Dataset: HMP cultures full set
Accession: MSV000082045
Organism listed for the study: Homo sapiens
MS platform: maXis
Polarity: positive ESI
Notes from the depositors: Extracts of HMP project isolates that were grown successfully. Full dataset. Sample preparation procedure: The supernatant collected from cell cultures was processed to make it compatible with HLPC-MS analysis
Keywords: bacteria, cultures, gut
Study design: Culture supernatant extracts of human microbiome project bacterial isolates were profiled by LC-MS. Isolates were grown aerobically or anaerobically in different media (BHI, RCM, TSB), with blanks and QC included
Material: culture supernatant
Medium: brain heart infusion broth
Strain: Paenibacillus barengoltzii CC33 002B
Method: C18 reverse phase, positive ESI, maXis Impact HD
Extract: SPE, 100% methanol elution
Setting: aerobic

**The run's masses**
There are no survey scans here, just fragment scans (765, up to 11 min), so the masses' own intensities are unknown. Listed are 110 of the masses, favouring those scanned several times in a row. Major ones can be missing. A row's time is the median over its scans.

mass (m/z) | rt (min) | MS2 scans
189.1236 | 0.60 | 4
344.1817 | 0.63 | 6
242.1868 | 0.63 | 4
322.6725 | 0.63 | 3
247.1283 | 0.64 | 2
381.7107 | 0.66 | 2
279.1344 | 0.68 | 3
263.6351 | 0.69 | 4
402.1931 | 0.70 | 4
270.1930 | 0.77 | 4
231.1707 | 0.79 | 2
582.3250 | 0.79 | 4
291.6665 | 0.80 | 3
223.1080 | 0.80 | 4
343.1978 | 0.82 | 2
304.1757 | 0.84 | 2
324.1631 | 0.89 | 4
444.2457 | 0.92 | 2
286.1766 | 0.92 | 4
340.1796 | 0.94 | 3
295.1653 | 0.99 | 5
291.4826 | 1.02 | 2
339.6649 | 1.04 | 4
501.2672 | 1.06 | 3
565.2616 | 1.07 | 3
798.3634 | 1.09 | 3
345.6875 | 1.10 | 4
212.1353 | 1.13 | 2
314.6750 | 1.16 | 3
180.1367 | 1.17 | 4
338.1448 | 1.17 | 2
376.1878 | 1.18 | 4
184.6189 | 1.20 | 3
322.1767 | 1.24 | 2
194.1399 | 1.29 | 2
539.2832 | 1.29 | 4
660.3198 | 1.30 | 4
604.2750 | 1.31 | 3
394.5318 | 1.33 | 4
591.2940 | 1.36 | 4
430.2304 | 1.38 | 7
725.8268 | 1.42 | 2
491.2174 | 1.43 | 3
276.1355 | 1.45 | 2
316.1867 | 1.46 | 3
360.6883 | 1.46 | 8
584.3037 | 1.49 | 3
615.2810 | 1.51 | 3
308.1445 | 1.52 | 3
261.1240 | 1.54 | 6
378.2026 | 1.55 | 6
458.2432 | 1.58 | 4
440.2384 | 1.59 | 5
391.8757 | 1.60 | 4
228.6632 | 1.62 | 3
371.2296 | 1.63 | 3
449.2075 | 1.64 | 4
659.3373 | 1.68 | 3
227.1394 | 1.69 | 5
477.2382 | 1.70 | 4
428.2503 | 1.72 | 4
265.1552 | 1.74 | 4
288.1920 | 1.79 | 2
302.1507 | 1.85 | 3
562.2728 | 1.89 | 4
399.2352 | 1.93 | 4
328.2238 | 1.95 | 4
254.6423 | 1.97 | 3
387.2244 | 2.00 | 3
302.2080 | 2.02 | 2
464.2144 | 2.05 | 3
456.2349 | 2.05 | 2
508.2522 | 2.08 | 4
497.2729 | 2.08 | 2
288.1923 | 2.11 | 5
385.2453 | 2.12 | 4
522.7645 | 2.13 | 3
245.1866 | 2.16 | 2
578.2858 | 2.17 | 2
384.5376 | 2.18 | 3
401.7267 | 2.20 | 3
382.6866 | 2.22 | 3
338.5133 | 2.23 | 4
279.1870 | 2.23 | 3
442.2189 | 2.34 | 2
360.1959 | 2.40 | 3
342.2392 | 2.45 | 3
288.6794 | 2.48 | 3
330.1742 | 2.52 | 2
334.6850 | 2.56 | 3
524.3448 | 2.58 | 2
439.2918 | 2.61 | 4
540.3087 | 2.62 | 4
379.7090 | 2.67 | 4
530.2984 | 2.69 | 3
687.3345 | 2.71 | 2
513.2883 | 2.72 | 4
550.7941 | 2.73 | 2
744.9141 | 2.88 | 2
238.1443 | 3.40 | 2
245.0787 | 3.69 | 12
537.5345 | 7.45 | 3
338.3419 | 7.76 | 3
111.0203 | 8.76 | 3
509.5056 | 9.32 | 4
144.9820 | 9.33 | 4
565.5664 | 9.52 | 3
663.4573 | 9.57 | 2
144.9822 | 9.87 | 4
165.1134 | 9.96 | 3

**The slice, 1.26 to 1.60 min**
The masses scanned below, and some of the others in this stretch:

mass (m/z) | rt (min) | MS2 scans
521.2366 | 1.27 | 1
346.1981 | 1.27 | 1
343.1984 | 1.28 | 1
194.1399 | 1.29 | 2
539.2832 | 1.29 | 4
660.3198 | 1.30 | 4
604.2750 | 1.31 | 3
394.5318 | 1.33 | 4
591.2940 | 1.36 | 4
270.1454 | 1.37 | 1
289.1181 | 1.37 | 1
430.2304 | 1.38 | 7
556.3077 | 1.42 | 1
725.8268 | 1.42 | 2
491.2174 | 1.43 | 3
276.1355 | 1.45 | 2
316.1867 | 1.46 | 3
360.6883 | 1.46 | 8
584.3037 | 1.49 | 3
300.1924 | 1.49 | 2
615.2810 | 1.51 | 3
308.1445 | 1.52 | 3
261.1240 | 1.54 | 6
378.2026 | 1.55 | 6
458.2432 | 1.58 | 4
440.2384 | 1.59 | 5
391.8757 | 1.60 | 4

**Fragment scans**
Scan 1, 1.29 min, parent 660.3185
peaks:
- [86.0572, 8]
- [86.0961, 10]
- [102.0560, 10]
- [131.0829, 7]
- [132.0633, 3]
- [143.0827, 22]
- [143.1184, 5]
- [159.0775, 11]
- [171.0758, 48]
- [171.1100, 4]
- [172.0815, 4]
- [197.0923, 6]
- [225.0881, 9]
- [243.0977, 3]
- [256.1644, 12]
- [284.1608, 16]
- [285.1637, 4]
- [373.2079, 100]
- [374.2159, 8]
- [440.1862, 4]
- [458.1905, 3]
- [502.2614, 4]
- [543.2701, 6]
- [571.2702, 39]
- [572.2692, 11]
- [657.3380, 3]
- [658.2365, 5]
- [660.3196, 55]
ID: Tentative composition C27H46N7O12+. (p = 0.52)

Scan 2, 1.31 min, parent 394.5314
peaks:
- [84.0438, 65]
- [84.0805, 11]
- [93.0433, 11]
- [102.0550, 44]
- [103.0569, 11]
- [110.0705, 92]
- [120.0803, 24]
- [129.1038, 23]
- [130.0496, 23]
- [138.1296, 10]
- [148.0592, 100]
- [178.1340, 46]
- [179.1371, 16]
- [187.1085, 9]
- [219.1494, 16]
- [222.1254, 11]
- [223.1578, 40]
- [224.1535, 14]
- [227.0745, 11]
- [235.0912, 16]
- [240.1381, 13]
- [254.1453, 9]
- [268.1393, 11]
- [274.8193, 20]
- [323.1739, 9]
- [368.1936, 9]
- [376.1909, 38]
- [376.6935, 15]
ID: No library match. Formula: undetermined. Low-mass fragments fit 130.0496 C5H8NO3+, 120.0803 C8H10N+, 102.0550 C4H8NO2+, 84.0805 C5H10N+, 84.0438 C4H6NO+.

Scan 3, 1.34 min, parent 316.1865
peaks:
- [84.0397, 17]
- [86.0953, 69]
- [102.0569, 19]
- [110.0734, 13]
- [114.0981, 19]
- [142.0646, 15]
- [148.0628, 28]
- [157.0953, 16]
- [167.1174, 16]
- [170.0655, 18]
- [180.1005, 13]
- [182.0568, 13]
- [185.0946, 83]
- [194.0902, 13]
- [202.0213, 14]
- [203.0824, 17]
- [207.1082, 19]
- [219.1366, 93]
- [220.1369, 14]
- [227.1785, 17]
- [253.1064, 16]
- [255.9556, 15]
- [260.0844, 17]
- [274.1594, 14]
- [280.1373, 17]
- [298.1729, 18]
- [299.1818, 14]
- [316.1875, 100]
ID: C14H26N3O5+; most likely C14H25N3O5 as [M+H]+. No structure assigned. (p = 0.71).
Chance of each structure for C14H25N3O5 [M+H]+: 14% Pro-Ser-Ile, CCC(C)C(NC(=O)C(CO)NC(=O)C1CCCN1)C(=O)O | 3% COC(=O)C(NC(=O)C(CO)NC(=O)C1CCCN1)C(C)C (in silico) | 83% something else

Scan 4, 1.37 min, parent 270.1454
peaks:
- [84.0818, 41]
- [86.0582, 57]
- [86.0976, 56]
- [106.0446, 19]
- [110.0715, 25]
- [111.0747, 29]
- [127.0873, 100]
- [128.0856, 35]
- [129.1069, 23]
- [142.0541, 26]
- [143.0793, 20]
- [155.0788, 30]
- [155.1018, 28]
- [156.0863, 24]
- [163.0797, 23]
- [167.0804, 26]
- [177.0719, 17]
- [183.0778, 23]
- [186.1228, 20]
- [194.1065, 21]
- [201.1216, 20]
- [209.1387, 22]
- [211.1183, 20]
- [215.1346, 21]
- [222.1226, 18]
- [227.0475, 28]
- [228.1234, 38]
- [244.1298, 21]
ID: Tentative composition C12H20N3O4+. A better scan would help confirm this.

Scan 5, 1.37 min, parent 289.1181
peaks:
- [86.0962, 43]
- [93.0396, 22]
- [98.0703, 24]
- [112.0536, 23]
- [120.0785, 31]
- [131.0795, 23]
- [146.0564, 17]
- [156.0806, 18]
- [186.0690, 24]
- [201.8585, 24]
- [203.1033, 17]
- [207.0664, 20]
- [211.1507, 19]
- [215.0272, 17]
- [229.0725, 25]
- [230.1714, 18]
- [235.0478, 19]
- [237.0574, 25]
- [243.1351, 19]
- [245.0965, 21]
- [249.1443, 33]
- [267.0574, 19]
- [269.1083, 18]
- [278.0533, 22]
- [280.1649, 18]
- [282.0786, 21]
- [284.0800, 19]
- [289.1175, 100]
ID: Fragment formulas: 207.0664 C11H11O4+, 86.0962 C5H12N+. Tentative composition C15H17N2O4+. Much of the strong signal is not assigned to this ion.

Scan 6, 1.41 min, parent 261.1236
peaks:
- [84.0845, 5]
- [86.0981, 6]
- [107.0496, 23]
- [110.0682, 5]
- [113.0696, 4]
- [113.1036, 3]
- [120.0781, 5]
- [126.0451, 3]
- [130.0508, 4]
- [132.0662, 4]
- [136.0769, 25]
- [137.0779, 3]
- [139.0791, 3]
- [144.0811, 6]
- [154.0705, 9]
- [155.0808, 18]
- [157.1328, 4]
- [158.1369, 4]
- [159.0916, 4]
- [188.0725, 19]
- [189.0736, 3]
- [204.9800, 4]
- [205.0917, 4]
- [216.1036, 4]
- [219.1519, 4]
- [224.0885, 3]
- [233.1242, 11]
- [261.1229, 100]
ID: Composition C14H17N2O3+; not identified further.

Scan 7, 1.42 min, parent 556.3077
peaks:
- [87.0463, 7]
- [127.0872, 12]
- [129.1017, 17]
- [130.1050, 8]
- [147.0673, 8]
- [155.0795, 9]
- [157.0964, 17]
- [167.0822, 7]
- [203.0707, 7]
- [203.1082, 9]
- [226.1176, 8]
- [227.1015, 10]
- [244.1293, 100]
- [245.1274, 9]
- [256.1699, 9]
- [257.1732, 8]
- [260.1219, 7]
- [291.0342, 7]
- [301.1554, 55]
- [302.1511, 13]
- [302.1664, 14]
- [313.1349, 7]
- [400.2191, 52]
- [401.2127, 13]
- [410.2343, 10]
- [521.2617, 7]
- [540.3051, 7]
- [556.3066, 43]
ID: C24H42N7O8+; most likely C24H41N7O8 as [M+H]+. No structure assigned. A better scan would help confirm this. (p = 0.90)

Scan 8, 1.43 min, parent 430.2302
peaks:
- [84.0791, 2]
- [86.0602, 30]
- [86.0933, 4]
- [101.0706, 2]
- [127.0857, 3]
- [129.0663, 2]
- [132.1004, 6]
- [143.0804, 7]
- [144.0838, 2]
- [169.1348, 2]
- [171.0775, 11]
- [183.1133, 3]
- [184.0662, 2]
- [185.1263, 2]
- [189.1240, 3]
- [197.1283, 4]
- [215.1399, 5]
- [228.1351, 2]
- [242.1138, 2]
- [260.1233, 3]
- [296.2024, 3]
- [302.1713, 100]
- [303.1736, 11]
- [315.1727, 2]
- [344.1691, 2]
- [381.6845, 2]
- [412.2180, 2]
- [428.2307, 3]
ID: C18H32N5O7+; most likely C18H31N5O7 as [M+H]+. No structure assigned. (p = 0.93). Likely class: Carboxylic acids and derivatives. A better scan would help confirm this.
Chance of each structure for C18H31N5O7 [M+H]+: 8% CC(C)CC(NC(=O)CN)C(=O)N1CC(O)CC1C(=O)NCC(=O)NC(C)C(=O)O (in silico) | 3% CCC(C)C(NC(=O)CN)C(=O)N1CC(O)CC1C(=O)NCC(=O)NC(C)C(=O)O (in silico) | 89% something else

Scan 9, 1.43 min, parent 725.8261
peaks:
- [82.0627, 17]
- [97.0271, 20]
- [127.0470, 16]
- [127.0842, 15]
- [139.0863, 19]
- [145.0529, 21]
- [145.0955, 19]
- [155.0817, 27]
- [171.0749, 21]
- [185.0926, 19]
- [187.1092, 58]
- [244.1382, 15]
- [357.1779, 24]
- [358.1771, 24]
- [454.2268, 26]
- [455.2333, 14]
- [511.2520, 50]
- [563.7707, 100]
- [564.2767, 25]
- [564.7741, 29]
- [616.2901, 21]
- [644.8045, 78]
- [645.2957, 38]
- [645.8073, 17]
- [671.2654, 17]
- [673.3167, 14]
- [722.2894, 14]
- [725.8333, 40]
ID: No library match. Formula: undetermined. Losses from the precursor: C6H10O5 to 563.7707.

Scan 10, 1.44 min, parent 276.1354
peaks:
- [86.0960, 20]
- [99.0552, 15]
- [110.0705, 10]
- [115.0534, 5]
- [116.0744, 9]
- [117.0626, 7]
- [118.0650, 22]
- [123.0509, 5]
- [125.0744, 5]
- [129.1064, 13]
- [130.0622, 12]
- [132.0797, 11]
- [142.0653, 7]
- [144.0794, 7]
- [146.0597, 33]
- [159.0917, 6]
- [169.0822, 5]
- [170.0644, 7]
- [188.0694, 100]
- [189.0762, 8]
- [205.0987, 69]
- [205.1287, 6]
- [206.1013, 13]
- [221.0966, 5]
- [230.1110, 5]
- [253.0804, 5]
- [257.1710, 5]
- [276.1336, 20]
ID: [M+H]+ of C14H17N3O3; a weak lead is Alanyl-tryptophan, CC(N)C(=O)NC(Cc1c[nH]c2ccccc12)C(=O)O or something close to it. (p = 0.56)

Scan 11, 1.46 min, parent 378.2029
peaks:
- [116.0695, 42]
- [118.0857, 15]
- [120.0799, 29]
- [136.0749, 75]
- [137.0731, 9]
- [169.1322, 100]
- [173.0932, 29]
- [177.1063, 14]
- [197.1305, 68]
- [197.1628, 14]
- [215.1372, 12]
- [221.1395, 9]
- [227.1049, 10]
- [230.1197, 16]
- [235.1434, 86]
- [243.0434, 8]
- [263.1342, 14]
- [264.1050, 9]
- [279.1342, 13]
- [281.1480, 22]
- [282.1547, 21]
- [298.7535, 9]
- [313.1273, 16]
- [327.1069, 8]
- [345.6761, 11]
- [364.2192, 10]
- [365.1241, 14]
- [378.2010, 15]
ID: C19H28N3O5+; most likely C19H27N3O5 as [M+H]+. No structure assigned. A better scan would help confirm this. (p = 0.78).
Chance of each structure for C19H27N3O5 [M+H]+: 15% Tyr-Val-Pro, CC(C)C(NC(=O)C(N)Cc1ccc(O)cc1)C(=O)N1CCCC1C(=O)O | 14% Val-Tyr-Pro, CC(C)C(N)C(=O)NC(Cc1ccc(O)cc1)C(=O)N1CCCC1C(=O)O | 71% something else

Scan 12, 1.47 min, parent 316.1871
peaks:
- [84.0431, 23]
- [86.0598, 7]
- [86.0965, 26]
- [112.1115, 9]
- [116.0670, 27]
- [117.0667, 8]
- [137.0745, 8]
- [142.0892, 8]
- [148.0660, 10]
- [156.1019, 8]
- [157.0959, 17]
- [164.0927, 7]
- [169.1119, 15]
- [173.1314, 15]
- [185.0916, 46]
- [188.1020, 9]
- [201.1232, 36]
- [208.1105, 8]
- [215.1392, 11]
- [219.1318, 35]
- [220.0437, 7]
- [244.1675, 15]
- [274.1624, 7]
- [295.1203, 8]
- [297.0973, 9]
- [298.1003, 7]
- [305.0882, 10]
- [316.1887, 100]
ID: C14H26N3O5+; most likely C14H25N3O5 as [M+H]+. No structure assigned. (p = 0.80).
Chance of each structure for C14H25N3O5 [M+H]+: 18% Leu-Ser-Pro, CC(C)CC(N)C(=O)NC(CO)C(=O)N1CCCC1C(=O)O | 8% Ile-Ser-Pro, CCC(C)C(N)C(=O)NC(CO)C(=O)N1CCCC1C(=O)O | 5% Ser-Leu-Pro, CC(C)CC(NC(=O)C(N)CO)C(=O)N1CCCC1C(=O)O | 3% CCC(C)N(CC(=O)O)C(=O)CCC(=O)NCCNC(C)=O | 66% something else

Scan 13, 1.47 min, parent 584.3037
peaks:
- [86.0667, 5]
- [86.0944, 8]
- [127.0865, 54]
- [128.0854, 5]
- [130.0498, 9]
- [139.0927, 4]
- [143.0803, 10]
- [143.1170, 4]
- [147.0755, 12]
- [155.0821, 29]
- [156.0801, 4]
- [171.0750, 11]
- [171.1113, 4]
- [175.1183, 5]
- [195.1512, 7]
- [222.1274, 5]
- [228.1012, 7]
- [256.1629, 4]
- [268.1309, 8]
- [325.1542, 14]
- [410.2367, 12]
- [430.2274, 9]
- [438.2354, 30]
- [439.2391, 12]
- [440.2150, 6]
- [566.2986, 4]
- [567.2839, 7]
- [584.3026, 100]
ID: Assigned ions: 438.2354 C20H32N5O6+, 228.1012 C14H14NO2+, 155.0821 C7H11N2O2+, 147.0755 C5H11N2O3+, 130.0498 C5H8NO3+, 127.0865 C6H11N2O+. C25H42N7O9+; most likely C25H41N7O9 as [M+H]+. No structure assigned. (p = 0.75)

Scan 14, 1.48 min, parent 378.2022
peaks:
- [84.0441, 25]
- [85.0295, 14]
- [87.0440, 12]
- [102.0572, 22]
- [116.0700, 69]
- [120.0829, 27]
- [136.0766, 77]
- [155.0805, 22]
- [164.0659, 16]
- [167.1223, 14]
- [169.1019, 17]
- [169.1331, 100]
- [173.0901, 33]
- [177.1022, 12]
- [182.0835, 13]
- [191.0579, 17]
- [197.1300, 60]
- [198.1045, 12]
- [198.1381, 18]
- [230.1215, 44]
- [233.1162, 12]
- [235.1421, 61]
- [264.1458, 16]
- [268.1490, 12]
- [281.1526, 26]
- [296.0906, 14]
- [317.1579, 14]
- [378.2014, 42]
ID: C19H28N3O5+; most likely C19H27N3O5 as [M+H]+. No structure assigned. A better scan would help confirm this. (p = 0.78).
Chance of each structure for C19H27N3O5 [M+H]+: 15% Tyr-Val-Pro, CC(C)C(NC(=O)C(N)Cc1ccc(O)cc1)C(=O)N1CCCC1C(=O)O | 14% Val-Tyr-Pro, CC(C)C(N)C(=O)NC(Cc1ccc(O)cc1)C(=O)N1CCCC1C(=O)O | 71% something else

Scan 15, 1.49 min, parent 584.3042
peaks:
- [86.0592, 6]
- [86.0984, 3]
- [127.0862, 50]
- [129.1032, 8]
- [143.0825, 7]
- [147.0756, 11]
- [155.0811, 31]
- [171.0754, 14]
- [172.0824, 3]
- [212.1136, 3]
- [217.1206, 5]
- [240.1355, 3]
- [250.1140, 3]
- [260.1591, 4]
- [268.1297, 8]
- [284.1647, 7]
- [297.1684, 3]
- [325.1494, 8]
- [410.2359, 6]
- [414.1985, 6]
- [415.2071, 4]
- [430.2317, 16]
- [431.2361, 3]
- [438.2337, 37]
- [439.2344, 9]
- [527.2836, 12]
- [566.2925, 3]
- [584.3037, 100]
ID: Assigned product ions: 438.2337 C20H32N5O6+, 155.0811 C7H11N2O2+, 127.0862 C6H11N2O+. C25H42N7O9+; most likely C25H41N7O9 as [M+H]+. No structure assigned. (p = 0.78)

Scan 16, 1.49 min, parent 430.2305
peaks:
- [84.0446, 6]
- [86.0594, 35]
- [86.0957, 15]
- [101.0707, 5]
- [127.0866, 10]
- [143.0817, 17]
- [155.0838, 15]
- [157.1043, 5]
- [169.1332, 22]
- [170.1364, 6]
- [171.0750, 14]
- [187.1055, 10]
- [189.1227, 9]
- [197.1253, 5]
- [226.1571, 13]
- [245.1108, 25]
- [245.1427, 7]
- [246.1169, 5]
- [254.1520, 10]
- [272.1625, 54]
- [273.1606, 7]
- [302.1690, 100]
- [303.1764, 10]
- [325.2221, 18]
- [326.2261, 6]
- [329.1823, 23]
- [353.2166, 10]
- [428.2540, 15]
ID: C18H32N5O7+; most likely C18H31N5O7 as [M+H]+. No structure assigned. A better scan would help confirm this. (p = 0.90).
Chance of each structure for C18H31N5O7 [M+H]+: 8% CC(C)CC(NC(=O)CN)C(=O)N1CC(O)CC1C(=O)NCC(=O)NC(C)C(=O)O (in silico) | 3% CCC(C)C(NC(=O)CN)C(=O)N1CC(O)CC1C(=O)NCC(=O)NC(C)C(=O)O (in silico) | 89% something else

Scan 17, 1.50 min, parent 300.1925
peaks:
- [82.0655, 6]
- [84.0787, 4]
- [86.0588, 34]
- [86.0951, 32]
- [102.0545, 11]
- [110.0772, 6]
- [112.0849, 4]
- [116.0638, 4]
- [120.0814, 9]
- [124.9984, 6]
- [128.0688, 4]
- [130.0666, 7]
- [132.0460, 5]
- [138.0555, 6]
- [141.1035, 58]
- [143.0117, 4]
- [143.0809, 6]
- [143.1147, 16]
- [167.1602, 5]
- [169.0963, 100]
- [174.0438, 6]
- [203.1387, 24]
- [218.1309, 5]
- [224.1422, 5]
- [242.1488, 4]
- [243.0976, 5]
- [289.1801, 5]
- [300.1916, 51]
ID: C14H26N3O4+; most likely C14H25N3O4 as [M+H]+. No structure assigned. A better scan would help confirm this. (p = 0.74).
Chance of each structure for C14H25N3O4 [M+H]+: 28% Pro-Ala-Ile, CCC(C)C(NC(=O)C(C)NC(=O)C1CCCN1)C(=O)O | 72% something else

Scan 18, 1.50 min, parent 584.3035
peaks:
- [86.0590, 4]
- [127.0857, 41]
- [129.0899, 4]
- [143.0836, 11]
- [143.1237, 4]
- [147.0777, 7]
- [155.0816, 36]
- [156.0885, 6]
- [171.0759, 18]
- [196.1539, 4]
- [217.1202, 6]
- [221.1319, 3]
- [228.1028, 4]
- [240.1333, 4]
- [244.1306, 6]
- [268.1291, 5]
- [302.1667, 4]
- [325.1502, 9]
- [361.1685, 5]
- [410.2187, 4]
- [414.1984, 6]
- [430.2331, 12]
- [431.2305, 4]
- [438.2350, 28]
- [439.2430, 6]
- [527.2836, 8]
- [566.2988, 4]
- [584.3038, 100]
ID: C25H42N7O9+; most likely C25H41N7O9 as [M+H]+. No structure assigned. A better scan would help confirm this. (p = 0.75)

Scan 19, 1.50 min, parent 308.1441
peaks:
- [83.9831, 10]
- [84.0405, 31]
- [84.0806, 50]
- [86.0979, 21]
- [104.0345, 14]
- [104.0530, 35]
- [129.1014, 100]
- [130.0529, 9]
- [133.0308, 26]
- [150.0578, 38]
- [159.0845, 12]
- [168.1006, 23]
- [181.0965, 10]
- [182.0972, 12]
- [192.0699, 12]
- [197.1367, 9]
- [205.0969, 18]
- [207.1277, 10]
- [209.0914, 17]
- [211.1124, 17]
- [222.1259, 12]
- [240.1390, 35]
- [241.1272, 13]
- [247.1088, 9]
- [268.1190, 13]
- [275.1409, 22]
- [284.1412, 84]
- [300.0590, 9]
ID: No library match. Formula: undetermined. Low-mass fragments fit 104.0345 C3H6NO3+, 84.0806 C5H10N+.

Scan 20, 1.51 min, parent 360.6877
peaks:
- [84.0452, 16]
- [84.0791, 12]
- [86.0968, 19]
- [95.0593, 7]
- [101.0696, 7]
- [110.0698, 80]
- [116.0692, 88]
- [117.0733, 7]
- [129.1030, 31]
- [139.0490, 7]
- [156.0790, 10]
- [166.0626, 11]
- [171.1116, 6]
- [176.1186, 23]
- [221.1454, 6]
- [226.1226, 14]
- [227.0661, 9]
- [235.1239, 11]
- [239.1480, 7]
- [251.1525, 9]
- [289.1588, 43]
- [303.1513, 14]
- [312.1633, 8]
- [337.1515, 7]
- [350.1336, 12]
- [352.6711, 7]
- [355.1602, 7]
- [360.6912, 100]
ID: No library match. Formula: undetermined. Low-mass fragments fit 129.1030 C6H13N2O+, 116.0692 C5H10NO2+, 101.0696 C4H9N2O+, 86.0968 C5H12N+, 84.0452 C4H6NO+.

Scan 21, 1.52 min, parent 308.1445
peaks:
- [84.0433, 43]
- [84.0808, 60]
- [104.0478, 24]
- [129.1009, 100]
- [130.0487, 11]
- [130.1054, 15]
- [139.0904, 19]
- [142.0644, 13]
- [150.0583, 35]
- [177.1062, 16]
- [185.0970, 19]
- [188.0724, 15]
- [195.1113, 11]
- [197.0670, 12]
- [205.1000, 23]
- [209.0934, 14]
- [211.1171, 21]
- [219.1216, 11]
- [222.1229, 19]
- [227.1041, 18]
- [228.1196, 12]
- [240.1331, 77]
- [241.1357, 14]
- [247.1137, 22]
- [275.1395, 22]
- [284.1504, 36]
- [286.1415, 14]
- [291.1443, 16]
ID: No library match. Formula: undetermined. Low-mass fragments fit 142.0644 C10H8N+, 84.0808 C5H10N+.

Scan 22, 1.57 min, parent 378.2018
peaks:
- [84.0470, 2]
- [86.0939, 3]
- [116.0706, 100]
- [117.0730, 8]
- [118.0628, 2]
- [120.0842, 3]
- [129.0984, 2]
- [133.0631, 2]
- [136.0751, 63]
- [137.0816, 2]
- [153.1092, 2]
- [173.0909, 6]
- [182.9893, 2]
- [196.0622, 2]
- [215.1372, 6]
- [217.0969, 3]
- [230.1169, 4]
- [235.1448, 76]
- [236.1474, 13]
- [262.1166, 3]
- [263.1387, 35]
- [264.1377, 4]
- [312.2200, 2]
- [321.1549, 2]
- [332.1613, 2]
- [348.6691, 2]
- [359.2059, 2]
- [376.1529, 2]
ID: [M+H]+ of C19H27N3O5; a weak lead is Tyr-Val-Pro, CC(C)C(NC(=O)C(N)Cc1ccc(O)cc1)C(=O)N1CCCC1C(=O)O or something close to it. (p = 0.69) Likely class: Carboxylic acids and derivatives.

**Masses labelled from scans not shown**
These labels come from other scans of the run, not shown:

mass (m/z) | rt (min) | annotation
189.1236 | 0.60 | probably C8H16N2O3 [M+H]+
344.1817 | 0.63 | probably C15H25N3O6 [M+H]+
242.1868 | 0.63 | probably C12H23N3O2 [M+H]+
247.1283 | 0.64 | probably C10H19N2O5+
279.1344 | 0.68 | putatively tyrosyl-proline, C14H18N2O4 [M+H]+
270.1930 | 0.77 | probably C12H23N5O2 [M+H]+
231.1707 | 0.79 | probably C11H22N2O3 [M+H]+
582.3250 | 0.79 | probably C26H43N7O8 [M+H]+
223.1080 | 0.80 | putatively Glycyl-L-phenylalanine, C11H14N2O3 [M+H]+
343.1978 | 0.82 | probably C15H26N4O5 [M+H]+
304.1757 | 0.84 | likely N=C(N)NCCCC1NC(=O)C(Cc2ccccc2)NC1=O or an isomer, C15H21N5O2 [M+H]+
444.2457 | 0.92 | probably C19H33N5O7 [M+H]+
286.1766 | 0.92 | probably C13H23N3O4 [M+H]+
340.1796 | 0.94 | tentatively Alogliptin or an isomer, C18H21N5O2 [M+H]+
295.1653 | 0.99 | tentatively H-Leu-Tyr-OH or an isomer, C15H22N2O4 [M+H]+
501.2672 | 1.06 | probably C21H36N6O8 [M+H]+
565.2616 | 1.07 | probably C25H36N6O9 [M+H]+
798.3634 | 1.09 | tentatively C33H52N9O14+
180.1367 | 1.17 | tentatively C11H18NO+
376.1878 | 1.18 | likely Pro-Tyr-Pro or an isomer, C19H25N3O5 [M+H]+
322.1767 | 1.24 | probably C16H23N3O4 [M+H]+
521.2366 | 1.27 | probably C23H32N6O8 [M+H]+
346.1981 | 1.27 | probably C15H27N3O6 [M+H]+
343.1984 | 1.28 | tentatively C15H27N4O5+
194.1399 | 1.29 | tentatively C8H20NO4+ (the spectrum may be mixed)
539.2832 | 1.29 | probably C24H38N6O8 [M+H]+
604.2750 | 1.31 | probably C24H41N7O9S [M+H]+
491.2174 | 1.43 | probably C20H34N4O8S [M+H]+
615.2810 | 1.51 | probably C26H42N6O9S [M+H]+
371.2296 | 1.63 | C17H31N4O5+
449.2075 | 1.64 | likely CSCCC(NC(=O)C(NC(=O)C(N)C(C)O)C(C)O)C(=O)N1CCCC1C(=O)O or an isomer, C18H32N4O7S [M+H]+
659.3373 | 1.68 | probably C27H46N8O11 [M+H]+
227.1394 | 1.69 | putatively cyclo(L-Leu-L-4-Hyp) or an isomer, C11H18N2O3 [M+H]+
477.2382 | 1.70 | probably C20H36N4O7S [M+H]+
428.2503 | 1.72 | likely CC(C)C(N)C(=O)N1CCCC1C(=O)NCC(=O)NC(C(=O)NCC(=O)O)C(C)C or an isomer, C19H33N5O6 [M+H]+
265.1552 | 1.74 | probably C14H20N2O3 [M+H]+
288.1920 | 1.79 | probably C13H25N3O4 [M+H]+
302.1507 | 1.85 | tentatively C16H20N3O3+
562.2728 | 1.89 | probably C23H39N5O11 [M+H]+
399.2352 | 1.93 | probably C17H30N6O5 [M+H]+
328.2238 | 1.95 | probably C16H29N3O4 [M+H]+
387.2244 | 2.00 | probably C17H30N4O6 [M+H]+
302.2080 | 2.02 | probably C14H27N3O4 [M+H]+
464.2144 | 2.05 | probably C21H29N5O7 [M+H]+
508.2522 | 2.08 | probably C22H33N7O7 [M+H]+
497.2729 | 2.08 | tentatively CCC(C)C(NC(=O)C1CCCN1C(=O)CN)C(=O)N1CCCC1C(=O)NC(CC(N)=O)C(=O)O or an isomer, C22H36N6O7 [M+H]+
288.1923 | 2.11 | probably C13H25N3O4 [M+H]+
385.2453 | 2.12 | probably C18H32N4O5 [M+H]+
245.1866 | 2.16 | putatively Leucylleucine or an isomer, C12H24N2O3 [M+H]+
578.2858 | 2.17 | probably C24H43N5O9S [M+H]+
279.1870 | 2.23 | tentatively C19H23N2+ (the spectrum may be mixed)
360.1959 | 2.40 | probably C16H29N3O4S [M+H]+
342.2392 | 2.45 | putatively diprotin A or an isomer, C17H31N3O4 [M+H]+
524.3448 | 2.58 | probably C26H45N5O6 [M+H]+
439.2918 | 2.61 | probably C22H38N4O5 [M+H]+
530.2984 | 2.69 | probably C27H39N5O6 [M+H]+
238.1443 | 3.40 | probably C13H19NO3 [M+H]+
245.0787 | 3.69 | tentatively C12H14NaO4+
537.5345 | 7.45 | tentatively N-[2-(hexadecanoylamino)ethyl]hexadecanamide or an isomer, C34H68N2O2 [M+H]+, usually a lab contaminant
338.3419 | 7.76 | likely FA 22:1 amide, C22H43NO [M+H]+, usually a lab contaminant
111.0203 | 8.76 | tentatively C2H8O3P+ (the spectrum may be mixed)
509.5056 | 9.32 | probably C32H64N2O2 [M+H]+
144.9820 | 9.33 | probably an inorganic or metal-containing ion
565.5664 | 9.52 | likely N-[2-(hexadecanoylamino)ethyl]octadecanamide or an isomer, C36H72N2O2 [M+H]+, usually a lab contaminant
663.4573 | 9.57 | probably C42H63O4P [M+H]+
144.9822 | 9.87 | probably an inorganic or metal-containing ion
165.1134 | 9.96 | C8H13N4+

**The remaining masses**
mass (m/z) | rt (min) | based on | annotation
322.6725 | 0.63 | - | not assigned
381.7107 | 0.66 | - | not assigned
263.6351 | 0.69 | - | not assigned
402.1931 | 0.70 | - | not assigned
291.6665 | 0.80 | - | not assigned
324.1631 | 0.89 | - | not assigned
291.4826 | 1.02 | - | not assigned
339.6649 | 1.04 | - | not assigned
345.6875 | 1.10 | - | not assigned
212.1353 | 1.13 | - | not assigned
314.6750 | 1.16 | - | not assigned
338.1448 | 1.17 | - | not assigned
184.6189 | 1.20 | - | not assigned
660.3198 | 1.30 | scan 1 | tentatively C27H46N7O12+
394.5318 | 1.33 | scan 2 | not assigned
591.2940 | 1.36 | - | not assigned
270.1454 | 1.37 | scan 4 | tentatively C12H20N3O4+
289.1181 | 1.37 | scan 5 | tentatively C15H17N2O4+ (the spectrum may be mixed)
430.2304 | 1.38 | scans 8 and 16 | probably C18H31N5O7 [M+H]+
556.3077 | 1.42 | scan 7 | probably C24H41N7O8 [M+H]+
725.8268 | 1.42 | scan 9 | not assigned
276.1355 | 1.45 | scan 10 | tentatively Alanyl-tryptophan or an isomer, C14H17N3O3 [M+H]+
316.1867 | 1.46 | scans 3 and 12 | probably C14H25N3O5 [M+H]+
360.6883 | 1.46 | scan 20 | not assigned
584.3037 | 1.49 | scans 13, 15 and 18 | probably C25H41N7O9 [M+H]+
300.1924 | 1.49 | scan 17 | probably C14H25N3O4 [M+H]+
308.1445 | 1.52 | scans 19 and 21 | not assigned
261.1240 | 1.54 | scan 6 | probably C14H17N2O3+
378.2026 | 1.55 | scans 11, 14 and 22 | tentatively Tyr-Val-Pro or an isomer, C19H27N3O5 [M+H]+
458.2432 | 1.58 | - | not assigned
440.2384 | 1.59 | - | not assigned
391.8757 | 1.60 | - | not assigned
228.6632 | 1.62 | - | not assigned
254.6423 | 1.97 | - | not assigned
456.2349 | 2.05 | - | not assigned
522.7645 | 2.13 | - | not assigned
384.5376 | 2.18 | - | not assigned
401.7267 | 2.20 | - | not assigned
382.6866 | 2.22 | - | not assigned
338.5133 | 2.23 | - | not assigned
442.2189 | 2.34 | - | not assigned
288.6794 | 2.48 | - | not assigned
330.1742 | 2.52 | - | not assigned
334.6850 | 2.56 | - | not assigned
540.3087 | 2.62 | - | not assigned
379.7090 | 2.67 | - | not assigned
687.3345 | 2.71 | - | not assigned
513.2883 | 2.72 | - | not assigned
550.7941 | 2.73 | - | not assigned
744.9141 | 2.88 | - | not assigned